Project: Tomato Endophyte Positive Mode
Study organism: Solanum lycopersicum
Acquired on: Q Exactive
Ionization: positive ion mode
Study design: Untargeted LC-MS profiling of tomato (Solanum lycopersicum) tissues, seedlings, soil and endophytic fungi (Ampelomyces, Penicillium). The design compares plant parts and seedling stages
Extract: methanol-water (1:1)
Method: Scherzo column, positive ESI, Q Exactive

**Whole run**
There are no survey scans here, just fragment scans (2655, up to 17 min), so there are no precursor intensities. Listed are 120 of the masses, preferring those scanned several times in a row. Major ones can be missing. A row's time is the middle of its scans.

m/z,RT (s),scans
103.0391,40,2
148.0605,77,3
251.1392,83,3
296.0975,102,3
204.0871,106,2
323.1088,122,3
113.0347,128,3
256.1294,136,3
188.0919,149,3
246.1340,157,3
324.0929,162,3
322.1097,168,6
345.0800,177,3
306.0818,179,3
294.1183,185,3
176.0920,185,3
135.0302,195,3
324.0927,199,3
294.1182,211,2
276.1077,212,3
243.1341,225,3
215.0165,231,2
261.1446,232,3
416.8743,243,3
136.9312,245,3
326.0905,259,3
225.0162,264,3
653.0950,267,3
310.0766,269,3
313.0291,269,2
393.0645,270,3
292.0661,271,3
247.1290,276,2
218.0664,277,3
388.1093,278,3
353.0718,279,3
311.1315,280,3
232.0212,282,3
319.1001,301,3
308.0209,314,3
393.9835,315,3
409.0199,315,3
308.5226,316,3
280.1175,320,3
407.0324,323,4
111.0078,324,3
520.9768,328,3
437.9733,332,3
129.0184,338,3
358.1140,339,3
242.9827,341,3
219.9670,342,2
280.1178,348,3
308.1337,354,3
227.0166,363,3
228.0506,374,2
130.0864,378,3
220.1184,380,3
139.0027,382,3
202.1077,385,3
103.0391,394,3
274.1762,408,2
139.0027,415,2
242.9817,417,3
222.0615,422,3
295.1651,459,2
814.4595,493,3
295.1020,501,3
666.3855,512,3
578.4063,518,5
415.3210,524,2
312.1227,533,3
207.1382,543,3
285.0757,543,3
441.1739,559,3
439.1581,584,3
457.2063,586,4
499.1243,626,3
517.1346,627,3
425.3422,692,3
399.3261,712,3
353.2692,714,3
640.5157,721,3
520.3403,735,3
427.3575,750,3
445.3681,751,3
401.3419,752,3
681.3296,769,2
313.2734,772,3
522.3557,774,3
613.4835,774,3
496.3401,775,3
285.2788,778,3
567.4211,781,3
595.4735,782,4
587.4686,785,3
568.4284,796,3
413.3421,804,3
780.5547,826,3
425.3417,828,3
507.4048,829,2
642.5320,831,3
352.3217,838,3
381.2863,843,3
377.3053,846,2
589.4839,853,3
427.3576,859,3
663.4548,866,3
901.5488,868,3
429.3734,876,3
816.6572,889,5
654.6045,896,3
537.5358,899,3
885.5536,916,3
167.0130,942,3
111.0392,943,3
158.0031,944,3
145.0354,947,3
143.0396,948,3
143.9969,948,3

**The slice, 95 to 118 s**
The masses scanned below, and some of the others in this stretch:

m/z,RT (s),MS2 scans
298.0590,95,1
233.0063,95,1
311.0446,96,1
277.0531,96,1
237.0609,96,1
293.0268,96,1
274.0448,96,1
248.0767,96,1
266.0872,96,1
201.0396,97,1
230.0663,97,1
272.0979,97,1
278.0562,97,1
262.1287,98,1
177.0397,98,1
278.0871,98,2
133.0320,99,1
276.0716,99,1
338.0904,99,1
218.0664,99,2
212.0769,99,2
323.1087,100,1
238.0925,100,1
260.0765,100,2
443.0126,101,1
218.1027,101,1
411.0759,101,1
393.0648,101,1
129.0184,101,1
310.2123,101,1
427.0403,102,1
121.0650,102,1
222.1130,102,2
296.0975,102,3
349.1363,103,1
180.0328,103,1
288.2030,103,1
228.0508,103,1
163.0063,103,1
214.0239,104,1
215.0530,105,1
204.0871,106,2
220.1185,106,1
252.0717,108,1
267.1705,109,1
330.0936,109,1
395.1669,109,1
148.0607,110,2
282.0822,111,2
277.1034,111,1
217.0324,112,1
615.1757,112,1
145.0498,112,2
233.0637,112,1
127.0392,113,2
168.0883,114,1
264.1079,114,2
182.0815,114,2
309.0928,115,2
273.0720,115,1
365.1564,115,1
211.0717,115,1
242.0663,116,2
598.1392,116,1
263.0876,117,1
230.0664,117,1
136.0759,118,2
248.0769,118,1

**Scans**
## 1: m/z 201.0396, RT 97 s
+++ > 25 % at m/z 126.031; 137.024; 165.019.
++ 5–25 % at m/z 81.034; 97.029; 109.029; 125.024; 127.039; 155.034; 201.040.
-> Ion formula C8H9O6+; adduct and structure open. Estimated probability 1.00. Likely class: Pyrans.
Peak formulas, by exact mass: 81.034 C5H5O+; 97.029 C5H5O2+; 109.029 C6H5O2+ (C2H4O4 lost); 125.024 C6H5O3+ (C2H4O3 lost); 126.031 C6H6O3+•; 127.039 C6H7O3+ (C2H2O3 lost); 137.024 C7H5O3+ (CH2O2 + H2O lost); 155.034 C7H7O4+ (CH2O2 lost); 165.019 C8H5O4+ (2 H2O lost); 201.040 C8H9O6+ precursor

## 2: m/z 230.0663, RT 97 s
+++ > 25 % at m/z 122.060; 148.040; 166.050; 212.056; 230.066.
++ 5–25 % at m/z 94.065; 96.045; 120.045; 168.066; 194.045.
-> Ion formula C9H12NO6+; adduct and structure open. Estimated probability 1.00.
Peak formulas, by exact mass: 94.065 C6H8N+; 96.045 C5H6NO+; 120.045 C7H6NO+; 122.060 C7H8NO+; 148.040 C8H6NO2+; 166.050 C8H8NO3+ (CH2O2 + H2O lost); 168.066 C8H10NO3+ (CH2O3 lost); 194.045 C9H8NO4+ (2 H2O lost); 212.056 C9H10NO5+ (H2O lost); 230.066 C9H12NO6+ precursor

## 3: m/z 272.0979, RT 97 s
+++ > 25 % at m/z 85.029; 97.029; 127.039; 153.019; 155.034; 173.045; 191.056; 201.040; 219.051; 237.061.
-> Likely formula C8H14O9 ([M+NH4]+, ion C8H18NO9+). Estimated probability 1.00.
Peak formulas, by exact mass: 85.029 C4H5O2+; 97.029 C5H5O2+; 127.039 C6H7O3+; 153.019 C7H5O4+; 155.034 C7H7O4+; 173.045 C7H9O5+; 191.056 C7H11O6+; 201.040 C8H9O6+; 219.051 C8H11O7+ (2 H2O + NH3 lost); 237.061 C8H13O8+ (H2O + NH3 lost)

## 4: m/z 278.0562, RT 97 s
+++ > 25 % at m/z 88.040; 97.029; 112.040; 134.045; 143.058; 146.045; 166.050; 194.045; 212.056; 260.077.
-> Low-mass fragments fit 112.040 C5H6NO2+, 97.029 C5H5O2+, 88.040 C3H6NO2+.

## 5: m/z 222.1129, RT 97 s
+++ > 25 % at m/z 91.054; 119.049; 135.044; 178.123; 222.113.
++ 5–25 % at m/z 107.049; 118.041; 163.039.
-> Ion formula C12H16NO3+; adduct and structure open. Estimated probability 1.00.
Peak formulas, by exact mass: 91.054 C7H7+; 107.049 C7H7O+; 118.041 C8H6O+•; 119.049 C8H7O+; 135.044 C8H7O2+ (C4H9NO lost); 163.039 C9H7O3+ (C3H9N lost); 178.123 C11H16NO+ (CO2 lost); 222.113 C12H16NO3+ precursor

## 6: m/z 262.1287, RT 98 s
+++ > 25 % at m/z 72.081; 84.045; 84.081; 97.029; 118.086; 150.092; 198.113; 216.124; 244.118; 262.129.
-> Ion formula C11H20NO6+; adduct and structure open. Estimated probability 1.00. Likely class: Carboxylic acids and derivatives.
Peak formulas, by exact mass: 72.081 C4H10N+; 84.045 C4H6NO+; 84.081 C5H10N+; 97.029 C5H5O2+; 118.086 C5H12NO2+; 150.092 C9H12NO+; 198.113 C10H16NO3+ (CH2O2 + H2O lost); 216.124 C10H18NO4+ (CH2O2 lost); 244.118 C11H18NO5+ (H2O lost); 262.129 C11H20NO6+ precursor
Chance of each structure for C11H21NO7 [M+H-H2O]+: N-(1-Deoxy-1-fructosyl)valine, CC(C)C(NCC1(O)OC(CO)C(O)C1O)C(=O)O: 0.15; CC(C)C(NCC(=O)C(O)C(O)C(O)CO)C(=O)O: 0.10; N-(1-deoxy-fructopyranos-1-yl)-valine betaine, CC(C)C(NCC1(O)OCC(O)C(O)C1O)C(=O)O: 0.04; none of these: 0.71

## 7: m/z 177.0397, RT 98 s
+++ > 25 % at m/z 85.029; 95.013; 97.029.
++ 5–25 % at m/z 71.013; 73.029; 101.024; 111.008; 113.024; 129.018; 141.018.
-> [M+H]+ of Ascorbic acid (C6H8O6); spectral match. O=C1OC(C(O)CO)C(O)=C1O The spectrum does not separate it from OCC(O)c1oc(O)c(O)c1O. Compound class: Organoheterocyclic compounds > Dihydrofurans.
Peak formulas, by exact mass: 71.013 C3H3O2+; 73.029 C3H5O2+; 85.029 C4H5O2+ (C2H4O4 lost); 95.013 C5H3O2+; 97.029 C5H5O2+ (CH4O4 lost); 101.024 C4H5O3+ (C2H4O3 lost); 111.008 C5H3O3+; 113.024 C5H5O3+ (CH2O2 + H2O lost); 129.018 C5H5O4+ (CH4O2 lost); 141.018 C6H5O4+ (2 H2O lost)

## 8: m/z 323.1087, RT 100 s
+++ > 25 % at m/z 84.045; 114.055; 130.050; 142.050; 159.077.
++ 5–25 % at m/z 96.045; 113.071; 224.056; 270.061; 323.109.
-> Likely formula C11H18N2O9 ([M+H]+, ion C11H19N2O9+). Estimated probability 0.99. Likely class: Carboxylic acids and derivatives.
Peak formulas, by exact mass: 84.045 C4H6NO+; 96.045 C5H6NO+; 113.071 C5H9N2O+; 114.055 C5H8NO2+; 130.050 C5H8NO3+; 142.050 C6H8NO3+; 159.077 C6H11N2O3+; 224.056 C10H10NO5+; 270.061 C11H12NO7+ (2 H2O + NH3 lost); 323.109 C11H19N2O9+ precursor
Chance of each structure for C11H18N2O9 [M+H]+: NC(=O)CCC(NCC1(O)OC(C(=O)O)C(O)C1O)C(=O)O (in silico): 0.10; none of these: 0.90

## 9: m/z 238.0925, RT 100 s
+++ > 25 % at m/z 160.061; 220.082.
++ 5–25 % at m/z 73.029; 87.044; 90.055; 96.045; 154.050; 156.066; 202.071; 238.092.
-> Likely formula C8H15NO7 ([M+H]+, ion C8H16NO7+). Estimated probability 0.97.
Peak formulas, by exact mass: 73.029 C3H5O2+; 87.044 C4H7O2+; 90.055 C3H8NO2+; 96.045 C5H6NO+; 154.050 C7H8NO3+; 156.066 C7H10NO3+; 160.061 C6H10NO4+ (C2H6O3 lost); 202.071 C8H12NO5+ (2 H2O lost); 220.082 C8H14NO6+ (H2O lost); 238.092 C8H16NO7+ precursor
Chance of each structure for C8H15NO7 [M+H]+: 2-(2,3,4,5,6-pentahydroxyhexylideneamino)acetic acid, O=C(O)CN=CC(O)C(O)C(O)C(O)CO: 0.07; CC(NC(=O)C(O)C(O)C(O)CO)C(=O)O (in silico): 0.06; O=CC(NCC(=O)O)C(O)C(O)C(O)CO: 0.06; none of these: 0.81

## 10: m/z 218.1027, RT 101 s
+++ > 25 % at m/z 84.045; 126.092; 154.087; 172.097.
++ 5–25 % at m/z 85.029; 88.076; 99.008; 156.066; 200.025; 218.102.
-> Likely formula C9H15NO5 ([M+H]+, ion C9H16NO5+). Estimated probability 0.99. Likely class: Carboxylic acids and derivatives.
Peak formulas, by exact mass: 84.045 C4H6NO+; 85.029 C4H5O2+; 88.076 C4H10NO+; 99.008 C4H3O3+; 126.092 C7H12NO+ (C2H4O4 lost); 154.087 C8H12NO2+ (CH2O2 + H2O lost); 156.066 C7H10NO3+ (C2H6O2 lost); 172.097 C8H14NO3+ (CH2O2 lost); 218.102 C9H16NO5+ precursor
Chance of each structure for C9H15NO5 [M+H]+: CC(=O)C(C)NC(CCC(=O)O)C(=O)O (in silico): 0.10; 6-amino-3,3-dimethyl-2-oxoheptanedioic acid, CC(C)(CCC(N)C(=O)O)C(=O)C(=O)O: 0.04; none of these: 0.86

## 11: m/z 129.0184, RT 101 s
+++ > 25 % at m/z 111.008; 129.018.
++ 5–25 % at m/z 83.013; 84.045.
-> Ion formula C5H5O4+; adduct and structure open. May be an in-source fragment. Estimated probability 1.00.
Peak formulas, by exact mass: 83.013 C4H3O2+ (CH2O2 lost); 111.008 C5H3O3+ (H2O lost); 129.018 C5H5O4+ precursor

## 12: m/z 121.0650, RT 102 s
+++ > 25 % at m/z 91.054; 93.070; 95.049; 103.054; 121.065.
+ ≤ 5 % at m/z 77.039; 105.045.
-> Ion formula C8H9O+; adduct and structure open. Estimated probability 1.00.
Peak formulas, by exact mass: 77.039 C6H5+ (C2H4O lost); 91.054 C7H7+ (CH2O lost); 93.070 C7H9+ (CO lost); 95.049 C6H7O+ (C2H2 lost); 103.054 C8H7+ (H2O lost); 121.065 C8H9O+ precursor

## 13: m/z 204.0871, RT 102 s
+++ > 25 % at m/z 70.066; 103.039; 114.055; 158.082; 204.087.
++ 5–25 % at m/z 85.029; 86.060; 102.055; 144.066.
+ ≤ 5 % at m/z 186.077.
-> Ion formula C8H14NO5+; adduct and structure open. Estimated probability 1.00. Likely class: Carboxylic acids and derivatives.
Peak formulas, by exact mass: 70.066 C4H8N+; 85.029 C4H5O2+; 86.060 C4H8NO+; 102.055 C4H8NO2+; 103.039 C4H7O3+; 114.055 C5H8NO2+ (C3H6O3 lost); 144.066 C6H10NO3+ (C2H4O2 lost); 158.082 C7H12NO3+ (CH2O2 lost); 204.087 C8H14NO5+ precursor

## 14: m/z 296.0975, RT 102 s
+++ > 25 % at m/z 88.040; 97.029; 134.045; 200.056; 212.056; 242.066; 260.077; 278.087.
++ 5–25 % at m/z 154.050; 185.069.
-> Likely formula C10H17NO9 ([M+H]+, ion C10H18NO9+). Estimated probability 0.96. Likely class: Carboxylic acids and derivatives.
Peak formulas, by exact mass: 88.040 C3H6NO2+; 97.029 C5H5O2+; 134.045 C4H8NO4+; 154.050 C7H8NO3+; 185.069 C8H11NO4+•; 200.056 C8H10NO5+; 212.056 C9H10NO5+; 242.066 C10H12NO6+ (3 H2O lost); 260.077 C10H14NO7+ (2 H2O lost); 278.087 C10H16NO8+ (H2O lost)
Chance of each structure for C10H17NO9 [M+H]+: O=C(O)CC(NCC(=O)C(O)C(O)C(O)CO)C(=O)O: 0.27; O=C(O)CC(NCC1(O)OC(CO)C(O)C1O)C(=O)O: 0.06; none of these: 0.67

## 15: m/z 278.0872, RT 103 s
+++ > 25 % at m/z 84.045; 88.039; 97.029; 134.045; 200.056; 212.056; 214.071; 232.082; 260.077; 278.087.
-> Appears at about the same time as scan 14, and the two masses fit one molecule, C10H17NO9, as [M+H]+ there and [M+H-H2O]+ here. That would make the ion C10H16NO8+.
Peak formulas, by exact mass: 84.045 C4H6NO+; 88.039 C3H6NO2+; 97.029 C5H5O2+; 134.045 C4H8NO4+; 200.056 C8H10NO5+ (C2H6O3 lost); 212.056 C9H10NO5+; 214.071 C9H12NO5+ (CH2O2 + H2O lost); 232.082 C9H14NO6+ (CH2O2 lost); 260.077 C10H14NO7+ (H2O lost); 278.087 C10H16NO8+ precursor

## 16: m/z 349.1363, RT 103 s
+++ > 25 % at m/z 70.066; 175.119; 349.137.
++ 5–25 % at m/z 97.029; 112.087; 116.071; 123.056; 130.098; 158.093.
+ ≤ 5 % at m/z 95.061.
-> Likely formula C12H20N4O8 ([M+H]+, ion C12H21N4O8+). Estimated probability 0.99. Likely class: Carboxylic acids and derivatives.
Peak formulas, by exact mass: 70.066 C4H8N+; 95.061 C5H7N2+; 97.029 C5H5O2+; 112.087 C5H10N3+; 116.071 C5H10NO2+; 123.056 C6H7N2O+; 130.098 C5H12N3O+; 158.093 C6H12N3O2+; 175.119 C6H15N4O2+; 349.137 C12H21N4O8+ precursor
Chance of each structure for C12H20N4O8 [M+H]+: N=C(N)NCCCC(NC(=O)C(O)(CC(=O)O)CC(=O)O)C(=O)O: 0.18; NC(N)=NCCCC(N)C(=O)OC(=O)CC(O)(CC(=O)O)C(=O)O: 0.04; N2-(2-Carboxymethyl-2-hydroxysuccinoyl)arginine, COC(=O)C(O)(CC(=O)O)C(=O)NC(CCCNC(=N)N)C(=O)O: 0.03; none of these: 0.75

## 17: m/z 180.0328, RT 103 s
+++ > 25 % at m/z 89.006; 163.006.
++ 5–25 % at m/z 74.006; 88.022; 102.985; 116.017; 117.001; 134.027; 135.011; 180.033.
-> S-carboxymethyl-l-cysteine, C5H9NO4S, [M+H]+, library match (level 2). SMILES NC(CSCC(=O)O)C(=O)O. Class: Organic acids and derivatives / Carboxylic acids and derivatives.
Peak formulas, by exact mass: 74.006 C2H4NS+; 88.022 C3H6NS+ (C2H4O4 lost); 89.006 C3H5OS+ (C2H5NO3 lost); 102.985 C3H3O2S+ (C2H7NO2 lost); 116.017 C4H6NOS+ (CH2O2 + H2O lost); 117.001 C4H5O2S+ (CH5NO2 lost); 134.027 C4H8NO2S+ (CH2O2 lost); 135.011 C4H7O3S+ (CH3NO lost); 163.006 C5H7O4S+ (NH3 lost); 180.033 C5H10NO4S+ precursor

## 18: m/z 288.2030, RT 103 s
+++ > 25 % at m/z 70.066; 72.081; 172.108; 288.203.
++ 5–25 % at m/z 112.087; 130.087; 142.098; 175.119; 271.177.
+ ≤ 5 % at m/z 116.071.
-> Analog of Valylarginine (CC(C)C(N)C(=O)NC(CCCN=C(N)N)C(=O)O); mass difference +14.0157, +CH2. 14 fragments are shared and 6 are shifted. Likely C12H25N5O3, observed as [M+H]+. Most simply one more CH2 (methylated form or homolog), position undetermined. The scaffold is a hypothesis.
Peak formulas, by exact mass: 70.066 C4H8N+; 72.081 C4H10N+; 112.087 C5H10N3+; 116.071 C5H10NO2+; 130.087 C6H12NO2+; 142.098 C6H12N3O+; 172.108 C7H14N3O2+; 175.119 C6H15N4O2+; 271.177 C12H23N4O3+ (NH3 lost); 288.203 C12H26N5O3+ precursor

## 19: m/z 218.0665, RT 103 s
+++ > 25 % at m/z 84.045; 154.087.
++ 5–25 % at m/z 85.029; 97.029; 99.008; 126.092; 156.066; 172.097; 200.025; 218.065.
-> Ion formula C8H12NO6+; adduct and structure open. Estimated probability 0.97.
Peak formulas, by exact mass: 84.045 C4H6NO+; 85.029 C4H5O2+; 97.029 C5H5O2+; 99.008 C4H3O3+; 156.066 C7H10NO3+ (CH2O3 lost); 218.065 C8H12NO6+ precursor
Chance of each structure: CC1=NC2C(O1)OC(C(=O)O)C(O)C2O as [M+H]+: 0.09; C#CNC1OC(C(=O)O)C(O)C(O)C1O as [M+H]+ (in silico): 0.06; N-acetyl-3,4,5,6-tetrahydroxyoxane-2-carboxamide, CC(=O)NC(=O)C1OC(O)C(O)C(O)C1O as [M+H-H2O]+: 0.03; none of these: 0.82

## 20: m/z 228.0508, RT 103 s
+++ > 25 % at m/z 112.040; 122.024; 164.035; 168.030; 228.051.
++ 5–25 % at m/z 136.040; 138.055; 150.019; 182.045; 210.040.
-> Likely formula C9H9NO6 ([M+H]+, ion C9H10NO6+). Estimated probability 0.98. Likely class: Carboxylic acids and derivatives.
Peak formulas, by exact mass: 112.040 C5H6NO2+; 122.024 C6H4NO2+; 136.040 C7H6NO2+ (C2H4O4 lost); 138.055 C7H8NO2+ (C2H2O4 lost); 150.019 C7H4NO3+ (C2H6O3 lost); 164.035 C8H6NO3+ (CH2O2 + H2O lost); 168.030 C7H6NO4+ (C2H4O2 lost); 182.045 C8H8NO4+ (CH2O2 lost); 210.040 C9H8NO5+ (H2O lost); 228.051 C9H10NO6+ precursor

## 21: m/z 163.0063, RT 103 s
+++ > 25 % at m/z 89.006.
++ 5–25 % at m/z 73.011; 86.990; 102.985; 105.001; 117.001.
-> Comes out with scan 17, and the two masses fit one molecule, C5H9NO4S, as [M+H]+ there and [M+H-NH3]+ here. The ion is then C5H7O4S+.
Peak formulas, by exact mass: 73.011 C3H5S+ (C2H2O4 lost); 86.990 C3H3OS+ (C2H4O3 lost); 89.006 C3H5OS+ (C2H2O3 lost); 102.985 C3H3O2S+ (C2H4O2 lost); 105.001 C3H5O2S+ (C2H2O2 lost); 117.001 C4H5O2S+ (CH2O2 lost)

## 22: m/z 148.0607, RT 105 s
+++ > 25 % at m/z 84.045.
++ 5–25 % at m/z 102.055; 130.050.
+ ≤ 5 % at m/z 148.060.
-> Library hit: glutamic acid; C5H9NO4; [M+H]+; NC(CCC(=O)O)C(=O)O. A positional isomer or stereoisomer could give the same spectrum. Compound class: Organic acids and derivatives / Carboxylic acids and derivatives.
Peak formulas, by exact mass: 84.045 C4H6NO+ (CH2O2 + H2O lost); 102.055 C4H8NO2+ (CH2O2 lost); 130.050 C5H8NO3+ (H2O lost); 148.060 C5H10NO4+ precursor

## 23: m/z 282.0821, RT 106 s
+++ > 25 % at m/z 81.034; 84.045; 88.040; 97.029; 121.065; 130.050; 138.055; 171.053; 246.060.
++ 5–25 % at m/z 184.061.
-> Best ion formula, uncertain: C9H16NO9+. Estimated probability 0.70.
Peak formulas, by exact mass: 81.034 C5H5O+; 84.045 C4H6NO+; 88.040 C3H6NO2+; 97.029 C5H5O2+; 121.065 C8H9O+; 130.050 C5H8NO3+; 138.055 C7H8NO2+; 171.053 C7H9NO4+•; 184.061 C8H10NO4+
Chance of each structure for C9H15NO9 [M+H]+: O=C(O)C(CO)NC(=O)C1OC(O)C(O)C(O)C1O (in silico): 0.09; O=CC(O)C(O)C(O)C(O)C(=O)NC(CO)C(=O)O (in silico): 0.04; none of these: 0.87

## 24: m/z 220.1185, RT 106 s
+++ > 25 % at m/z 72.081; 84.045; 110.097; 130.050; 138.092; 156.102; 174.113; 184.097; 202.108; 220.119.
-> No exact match. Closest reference: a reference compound, CC(CO)NC(CCC(=O)O)C(=O)O ([M+H]+ 206.1023), shifted by +14.0157 (+CH2). (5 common, 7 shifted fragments) Ion C9H18NO5+, neutral C9H17NO5. Probably one more CH2 (methylated form or homolog); the site is not known. Treat the relationship as a lead only.
Peak formulas, by exact mass: 72.081 C4H10N+; 84.045 C4H6NO+; 110.097 C7H12N+; 130.050 C5H8NO3+ (C4H10O2 lost); 138.092 C8H12NO+; 156.102 C8H14NO2+ (CH2O2 + H2O lost); 174.113 C8H16NO3+ (CH2O2 lost); 184.097 C9H14NO3+ (2 H2O lost); 202.108 C9H16NO4+ (H2O lost); 220.119 C9H18NO5+ precursor

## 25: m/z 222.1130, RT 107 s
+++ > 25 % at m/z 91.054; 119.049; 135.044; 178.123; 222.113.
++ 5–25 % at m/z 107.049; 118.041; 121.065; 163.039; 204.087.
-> Ion formula C12H16NO3+; adduct and structure open. Estimated probability 1.00.
Peak formulas, by exact mass: 91.054 C7H7+; 107.049 C7H7O+; 118.041 C8H6O+•; 119.049 C8H7O+; 121.065 C8H9O+; 135.044 C8H7O2+ (C4H9NO lost); 163.039 C9H7O3+ (C3H9N lost); 178.123 C11H16NO+ (CO2 lost); 222.113 C12H16NO3+ precursor

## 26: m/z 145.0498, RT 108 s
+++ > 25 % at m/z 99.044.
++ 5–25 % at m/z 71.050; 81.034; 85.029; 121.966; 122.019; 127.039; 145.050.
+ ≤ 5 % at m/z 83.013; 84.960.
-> Ion formula C6H9O4+; adduct and structure open. Estimated probability 1.00.
Peak formulas, by exact mass: 71.050 C4H7O+ (C2H2O3 lost); 81.034 C5H5O+ (CH2O2 + H2O lost); 83.013 C4H3O2+ (C2H6O2 lost); 85.029 C4H5O2+ (C2H4O2 lost); 99.044 C5H7O2+ (CH2O2 lost); 127.039 C6H7O3+ (H2O lost); 145.050 C6H9O4+ precursor

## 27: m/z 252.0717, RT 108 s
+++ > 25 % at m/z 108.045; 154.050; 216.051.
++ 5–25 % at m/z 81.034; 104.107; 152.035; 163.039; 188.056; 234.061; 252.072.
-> Likely formula C8H13NO8 ([M+H]+, ion C8H14NO8+). Estimated probability 0.97. Likely class: Carboxylic acids and derivatives.
Peak formulas, by exact mass: 81.034 C5H5O+; 108.045 C6H6NO+; 152.035 C7H6NO3+; 154.050 C7H8NO3+; 188.056 C7H10NO5+ (CH2O2 + H2O lost); 216.051 C8H10NO6+ (2 H2O lost); 234.061 C8H12NO7+ (H2O lost); 252.072 C8H14NO8+ precursor
Chance of each structure for C8H13NO8 [M+H]+: 2-[(3,4,5,6-tetrahydroxyoxane-2-carbonyl)amino]acetic acid, O=C(O)CNC(=O)C1OC(O)C(O)C(O)C1O (in silico): 0.12; O=CC(O)C(O)C(O)C(O)C(=O)NCC(=O)O (in silico): 0.03; none of these: 0.85

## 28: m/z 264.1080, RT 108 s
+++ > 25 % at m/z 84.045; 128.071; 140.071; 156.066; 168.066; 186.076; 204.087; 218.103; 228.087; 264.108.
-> Likely formula C10H17NO7 ([M+H]+, ion C10H18NO7+). Estimated probability 0.99. Likely class: Carboxylic acids and derivatives.
Peak formulas, by exact mass: 84.045 C4H6NO+; 128.071 C6H10NO2+; 140.071 C7H10NO2+; 156.066 C7H10NO3+; 168.066 C8H10NO3+; 186.076 C8H12NO4+ (C2H6O3 lost); 204.087 C8H14NO5+ (C2H4O2 lost); 218.103 C9H16NO5+ (CH2O2 lost); 228.087 C10H14NO5+ (2 H2O lost); 264.108 C10H18NO7+ precursor
Chance of each structure for C10H17NO7 [M+H]+: CC(O)C(NC(CCCC(=O)O)C(=O)O)C(=O)O: 0.27; none of these: 0.73

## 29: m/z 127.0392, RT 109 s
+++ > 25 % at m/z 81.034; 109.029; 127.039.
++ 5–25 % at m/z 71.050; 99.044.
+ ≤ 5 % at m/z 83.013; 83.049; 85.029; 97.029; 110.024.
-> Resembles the [M+H]+ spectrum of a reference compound (Cc1cc(O)c(C)o1, m/z 113.0597); the precursor differs by +O -H2. 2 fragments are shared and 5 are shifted. Likely C6H6O3, observed as [M+H]+. Treat the relationship as a lead only.
Peak formulas, by exact mass: 71.050 C4H7O+ (C2O2 lost); 81.034 C5H5O+ (CH2O2 lost); 83.013 C4H3O2+ (C2H4O lost); 85.029 C4H5O2+ (C2H2O lost); 99.044 C5H7O2+ (CO lost); 109.029 C6H5O2+ (H2O lost); 127.039 C6H7O3+ precursor

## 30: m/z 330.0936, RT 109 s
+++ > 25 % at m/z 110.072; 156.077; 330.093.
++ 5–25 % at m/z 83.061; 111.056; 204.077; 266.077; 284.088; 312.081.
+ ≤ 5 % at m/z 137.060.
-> Likely formula C12H15N3O8 ([M+H]+, ion C12H16N3O8+). Estimated probability 0.99. Likely class: Carboxylic acids and derivatives.
Peak formulas, by exact mass: 83.061 C4H7N2+; 110.072 C5H8N3+; 111.056 C5H7N2O+; 137.060 C8H9O2+; 156.077 C6H10N3O2+; 204.077 C10H10N3O2+; 266.077 C11H12N3O5+ (CH2O2 + H2O lost); 284.088 C11H14N3O6+ (CH2O2 lost); 330.093 C12H16N3O8+ precursor
Chance of each structure for C12H15N3O8 [M+H]+: O=C(O)CC(O)(CC(=O)NC(Cc1cnc[nH]1)C(=O)O)C(=O)O (in silico): 0.13; O=C(O)CC(O)(CC(=O)O)C(=O)NC(Cc1cnc[nH]1)C(=O)O (in silico): 0.06; none of these: 0.81

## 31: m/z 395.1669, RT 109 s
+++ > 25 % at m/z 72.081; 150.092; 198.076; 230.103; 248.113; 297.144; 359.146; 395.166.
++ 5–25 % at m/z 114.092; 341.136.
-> Likely formula C15H26N2O10 ([M+H]+, ion C15H27N2O10+). Estimated probability 0.99. Likely class: Carboxylic acids and derivatives.
Peak formulas, by exact mass: 72.081 C4H10N+; 114.092 C6H12NO+; 150.092 C9H12NO+; 198.076 C9H12NO4+; 230.103 C10H16NO5+; 248.113 C10H18NO6+; 297.144 C14H21N2O5+; 341.136 C15H21N2O7+ (3 H2O lost); 359.146 C15H23N2O8+ (2 H2O lost); 395.166 C15H27N2O10+ precursor

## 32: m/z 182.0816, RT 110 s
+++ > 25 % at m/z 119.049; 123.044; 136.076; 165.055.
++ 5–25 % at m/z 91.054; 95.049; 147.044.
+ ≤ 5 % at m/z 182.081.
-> Ion formula C9H12NO3+; adduct and structure open. Estimated probability 1.00. Likely class: Carboxylic acids and derivatives.
Peak formulas, by exact mass: 91.054 C7H7+ (C2H5NO3 lost); 95.049 C6H7O+ (C3H5NO2 lost); 119.049 C8H7O+ (CH5NO2 lost); 123.044 C7H7O2+ (C2H5NO lost); 136.076 C8H10NO+ (CH2O2 lost); 147.044 C9H7O2+ (H2O + NH3 lost); 165.055 C9H9O3+ (NH3 lost); 182.081 C9H12NO3+ precursor

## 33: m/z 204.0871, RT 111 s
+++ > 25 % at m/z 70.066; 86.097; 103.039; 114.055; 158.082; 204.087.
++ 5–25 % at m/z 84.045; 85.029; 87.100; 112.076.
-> Ion formula C8H14NO5+; adduct and structure open. Estimated probability 1.00. Likely class: Carboxylic acids and derivatives.
Peak formulas, by exact mass: 70.066 C4H8N+; 84.045 C4H6NO+; 85.029 C4H5O2+; 86.097 C5H12N+; 103.039 C4H7O3+; 112.076 C6H10NO+ (C2H4O4 lost); 114.055 C5H8NO2+ (C3H6O3 lost); 158.082 C7H12NO3+ (CH2O2 lost); 204.087 C8H14NO5+ precursor

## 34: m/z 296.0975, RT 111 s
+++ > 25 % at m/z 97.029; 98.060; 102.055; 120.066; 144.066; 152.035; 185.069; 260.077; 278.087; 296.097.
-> Likely formula C10H17NO9 ([M+H]+, ion C10H18NO9+). Estimated probability 0.95.
Peak formulas, by exact mass: 97.029 C5H5O2+; 98.060 C5H8NO+; 102.055 C4H8NO2+; 120.066 C4H10NO3+; 144.066 C6H10NO3+; 152.035 C7H6NO3+; 185.069 C8H11NO4+•; 260.077 C10H14NO7+ (2 H2O lost); 278.087 C10H16NO8+ (H2O lost); 296.097 C10H18NO9+ precursor

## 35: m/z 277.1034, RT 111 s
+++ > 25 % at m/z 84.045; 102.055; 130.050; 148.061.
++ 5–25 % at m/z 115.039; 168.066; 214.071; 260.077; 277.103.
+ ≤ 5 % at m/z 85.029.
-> [M+H]+, C10H16N2O7, NC(CCC(=O)NC(CCC(=O)O)C(=O)O)C(=O)O, .gamma.-Glutamyl-L-glutamic Acid [level 2] Isomers are not excluded. Class: Organic acids and derivatives > Carboxylic acids and derivatives.
Peak formulas, by exact mass: 84.045 C4H6NO+; 85.029 C4H5O2+; 102.055 C4H8NO2+ (*CCC(N)C(=O)O); 130.050 C5H8NO3+ (*C(=O)CCC(N)C(=O)O); 148.061 C5H10NO4+ (*NC(CCC(=O)O)C(=O)O); 168.066 C8H10NO3+; 214.071 C9H12NO5+ (CH5NO2 lost); 260.077 C10H14NO7+ (NH3 lost); 277.103 C10H17N2O7+ precursor

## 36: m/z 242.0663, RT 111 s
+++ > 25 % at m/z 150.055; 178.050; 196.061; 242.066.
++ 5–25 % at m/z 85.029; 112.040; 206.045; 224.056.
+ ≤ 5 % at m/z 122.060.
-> Ion formula C10H12NO6+; adduct and structure open. Estimated probability 1.00. Likely class: Carboxylic acids and derivatives.
Peak formulas, by exact mass: 85.029 C4H5O2+; 112.040 C5H6NO2+; 150.055 C8H8NO2+ (C2H4O4 lost); 178.050 C9H8NO3+ (CH2O2 + H2O lost); 196.061 C9H10NO4+ (CH2O2 lost); 206.045 C10H8NO4+ (2 H2O lost); 224.056 C10H10NO5+ (H2O lost); 242.066 C10H12NO6+ precursor

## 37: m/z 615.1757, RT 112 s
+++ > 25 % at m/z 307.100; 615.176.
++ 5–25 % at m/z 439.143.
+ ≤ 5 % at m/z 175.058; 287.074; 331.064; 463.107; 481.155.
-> Likely formula C21H36O19 ([M+Na]+, ion C21H36NaO19+). Estimated probability 0.91.
Peak formulas, by exact mass: 175.058 C5H12NaO5+; 307.100 C10H20NaO9+; 439.143 C15H28NaO13+; 615.176 C21H36NaO19+ precursor

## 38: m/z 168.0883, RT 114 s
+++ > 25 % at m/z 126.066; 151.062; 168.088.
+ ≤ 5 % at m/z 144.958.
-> Likely formula C6H9N5O ([M+H]+, ion C6H10N5O+). Estimated probability 0.99. Likely class: Diazines.
Peak formulas, by exact mass: 126.066 C5H8N3O+ (CH2N2 lost); 151.062 C6H7N4O+ (NH3 lost); 168.088 C6H10N5O+ precursor

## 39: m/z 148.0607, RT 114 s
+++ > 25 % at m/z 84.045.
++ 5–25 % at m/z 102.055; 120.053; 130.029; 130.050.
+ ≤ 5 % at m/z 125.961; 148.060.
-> Putatively glutamic acid (C5H9NO4, [M+H]+): NC(CCC(=O)O)C(=O)O. Belongs to Organic acids and derivatives > Carboxylic acids and derivatives.
Peak formulas, by exact mass: 84.045 C4H6NO+ (CH2O2 + H2O lost); 102.055 C4H8NO2+ (CH2O2 lost); 130.050 C5H8NO3+ (H2O lost); 148.060 C5H10NO4+ precursor

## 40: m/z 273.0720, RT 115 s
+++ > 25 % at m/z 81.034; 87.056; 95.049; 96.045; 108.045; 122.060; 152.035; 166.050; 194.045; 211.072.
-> Likely formula C10H12N2O7 ([M+H]+, ion C10H13N2O7+). Estimated probability 0.96.
Peak formulas, by exact mass: 81.034 C5H5O+; 87.056 C3H7N2O+; 95.049 C6H7O+; 96.045 C5H6NO+; 108.045 C6H6NO+; 122.060 C7H8NO+; 152.035 C7H6NO3+; 166.050 C8H8NO3+; 194.045 C9H8NO4+ (CH5NO3 lost); 211.072 C9H11N2O4+ (CH2O3 lost)

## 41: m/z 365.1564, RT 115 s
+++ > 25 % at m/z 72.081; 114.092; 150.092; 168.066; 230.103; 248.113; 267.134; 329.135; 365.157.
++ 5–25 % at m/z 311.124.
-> Mass differences fit 2 H2O to 329.135, 3 H2O to 311.124. Low-mass fragments fit 168.066 C8H10NO3+, 150.092 C9H12NO+, 114.092 C6H12NO+, 72.081 C4H10N+.

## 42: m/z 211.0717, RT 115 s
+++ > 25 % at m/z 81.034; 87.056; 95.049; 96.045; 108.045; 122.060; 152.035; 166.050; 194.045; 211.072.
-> Ion formula C9H11N2O4+; adduct and structure open. Estimated probability 0.99. Likely class: Carboxylic acids and derivatives.
Peak formulas, by exact mass: 81.034 C5H5O+; 87.056 C3H7N2O+; 95.049 C6H7O+; 96.045 C5H6NO+; 108.045 C6H6NO+; 122.060 C7H8NO+ (C2H3NO3 lost); 152.035 C7H6NO3+ (C2H5NO lost); 166.050 C8H8NO3+ (CH3NO lost); 194.045 C9H8NO4+ (NH3 lost); 211.072 C9H11N2O4+ precursor

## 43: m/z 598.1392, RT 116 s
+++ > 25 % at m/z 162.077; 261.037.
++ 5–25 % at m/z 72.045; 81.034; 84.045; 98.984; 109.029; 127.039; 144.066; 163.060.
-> Ion formula C18H33NO19P+; adduct and structure open. Estimated probability 0.94. Likely class: Organooxygen compounds.
Peak formulas, by exact mass: 72.045 C3H6NO+; 81.034 C5H5O+; 84.045 C4H6NO+; 98.984 H4O4P+; 109.029 C6H5O2+; 127.039 C6H7O3+; 144.066 C6H10NO3+; 162.077 C6H12NO4+; 163.060 C6H11O5+; 261.037 C6H14O9P+

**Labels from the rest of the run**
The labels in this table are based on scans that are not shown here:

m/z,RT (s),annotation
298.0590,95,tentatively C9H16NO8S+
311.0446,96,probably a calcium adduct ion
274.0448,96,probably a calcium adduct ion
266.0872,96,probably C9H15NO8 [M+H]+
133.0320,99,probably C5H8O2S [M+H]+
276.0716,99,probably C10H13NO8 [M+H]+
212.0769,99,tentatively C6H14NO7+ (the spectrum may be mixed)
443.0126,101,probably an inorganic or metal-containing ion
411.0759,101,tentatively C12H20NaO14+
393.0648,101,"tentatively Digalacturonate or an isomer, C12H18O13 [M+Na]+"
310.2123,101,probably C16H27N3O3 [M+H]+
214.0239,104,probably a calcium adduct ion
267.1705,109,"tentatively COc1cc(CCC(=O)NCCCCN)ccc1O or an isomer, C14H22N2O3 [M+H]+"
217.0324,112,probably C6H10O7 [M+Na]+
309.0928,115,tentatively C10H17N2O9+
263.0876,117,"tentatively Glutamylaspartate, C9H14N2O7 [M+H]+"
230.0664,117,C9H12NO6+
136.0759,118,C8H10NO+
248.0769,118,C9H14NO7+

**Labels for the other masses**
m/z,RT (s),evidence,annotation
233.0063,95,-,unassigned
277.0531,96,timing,probably [M+Na]+ of the molecule that gives 272.0979 (C8H14O9)
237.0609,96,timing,probably [M+H-H2O]+ of the molecule that gives 272.0979 (C8H14O9)
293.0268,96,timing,probably [M+K]+ of the molecule that gives 272.0979 (C8H14O9)
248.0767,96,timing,probably [M+H-H2O]+ of the molecule that gives 266.0872 (C9H15NO8)
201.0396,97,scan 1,C8H9O6+
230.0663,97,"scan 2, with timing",probably [M+H-2H2O]+ of the molecule that gives 266.0872 (C9H15NO8)
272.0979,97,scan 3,probably C8H14O9 [M+NH4]+
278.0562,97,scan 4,unassigned
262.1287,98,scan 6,C11H20NO6+
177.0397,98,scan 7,"putatively Ascorbic acid or an isomer, C6H8O6 [M+H]+"
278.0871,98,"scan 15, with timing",probably [M+H-H2O]+ of the molecule that gives 296.0975 (C10H17NO9)
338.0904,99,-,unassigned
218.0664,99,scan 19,C8H12NO6+
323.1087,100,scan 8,probably C11H18N2O9 [M+H]+
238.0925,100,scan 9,probably C8H15NO7 [M+H]+
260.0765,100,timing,probably [M+H-2H2O]+ of the molecule that gives 296.0975 (C10H17NO9)
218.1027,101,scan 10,probably C9H15NO5 [M+H]+
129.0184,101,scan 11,C5H5O4+
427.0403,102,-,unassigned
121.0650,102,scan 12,C8H9O+
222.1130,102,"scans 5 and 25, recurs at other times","C12H16NO3+ (perhaps background, or a peak's tail)"
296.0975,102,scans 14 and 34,probably C10H17NO9 [M+H]+
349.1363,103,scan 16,probably C12H20N4O8 [M+H]+
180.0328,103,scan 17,"putatively S-carboxymethyl-l-cysteine, C5H9NO4S [M+H]+"
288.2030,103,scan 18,probably C12H25N5O3 [M+H]+
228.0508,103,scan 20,probably C9H9NO6 [M+H]+
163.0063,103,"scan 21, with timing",probably [M+H-NH3]+ of the molecule that gives 180.0328 (putatively S-carboxymethyl-l-cysteine)
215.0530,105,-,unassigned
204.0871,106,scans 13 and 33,C8H14NO5+
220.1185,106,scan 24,probably C9H17NO5 [M+H]+
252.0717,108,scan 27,probably C8H13NO8 [M+H]+
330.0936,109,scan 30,probably C12H15N3O8 [M+H]+
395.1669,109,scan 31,probably C15H26N2O10 [M+H]+
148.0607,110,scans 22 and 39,"putatively glutamic acid, C5H9NO4 [M+H]+"
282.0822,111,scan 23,tentatively C9H16NO9+
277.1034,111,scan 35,"putatively .gamma.-Glutamyl-L-glutamic Acid, C10H16N2O7 [M+H]+"
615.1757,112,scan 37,probably C21H36O19 [M+Na]+
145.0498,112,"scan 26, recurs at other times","C6H9O4+ (perhaps background, or a peak's tail)"
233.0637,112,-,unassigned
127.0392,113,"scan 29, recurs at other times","probably C6H6O3 [M+H]+ (perhaps background, or a peak's tail)"
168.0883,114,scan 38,probably C6H9N5O [M+H]+
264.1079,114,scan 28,probably C10H17NO7 [M+H]+
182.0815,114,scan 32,C9H12NO3+
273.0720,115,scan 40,probably C10H12N2O7 [M+H]+
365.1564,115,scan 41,unassigned
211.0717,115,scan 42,C9H11N2O4+
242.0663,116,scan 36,C10H12NO6+
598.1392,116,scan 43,C18H33NO19P+

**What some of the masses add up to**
- At 96 s, 3 masses probably come from one molecule, C9H15NO8: 266.0872 [M+H]+, 248.0767 [M+H-H2O]+ and 230.0663 [M+H-2H2O]+.
- At 97 s, 4 masses probably come from one molecule, C8H14O9: 272.0979 [M+NH4]+, 277.0531 [M+Na]+, 293.0268 [M+K]+ and 237.0609 [M+H-H2O]+.
- At 102 s, 3 masses probably come from one molecule, C10H17NO9: 296.0975 [M+H]+, 278.0871 [M+H-H2O]+ and 260.0765 [M+H-2H2O]+.
- At 103 s, 2 masses probably come from one molecule, putatively S-carboxymethyl-l-cysteine (C5H9NO4S): 180.0328 [M+H]+ and 163.0063 [M+H-NH3]+.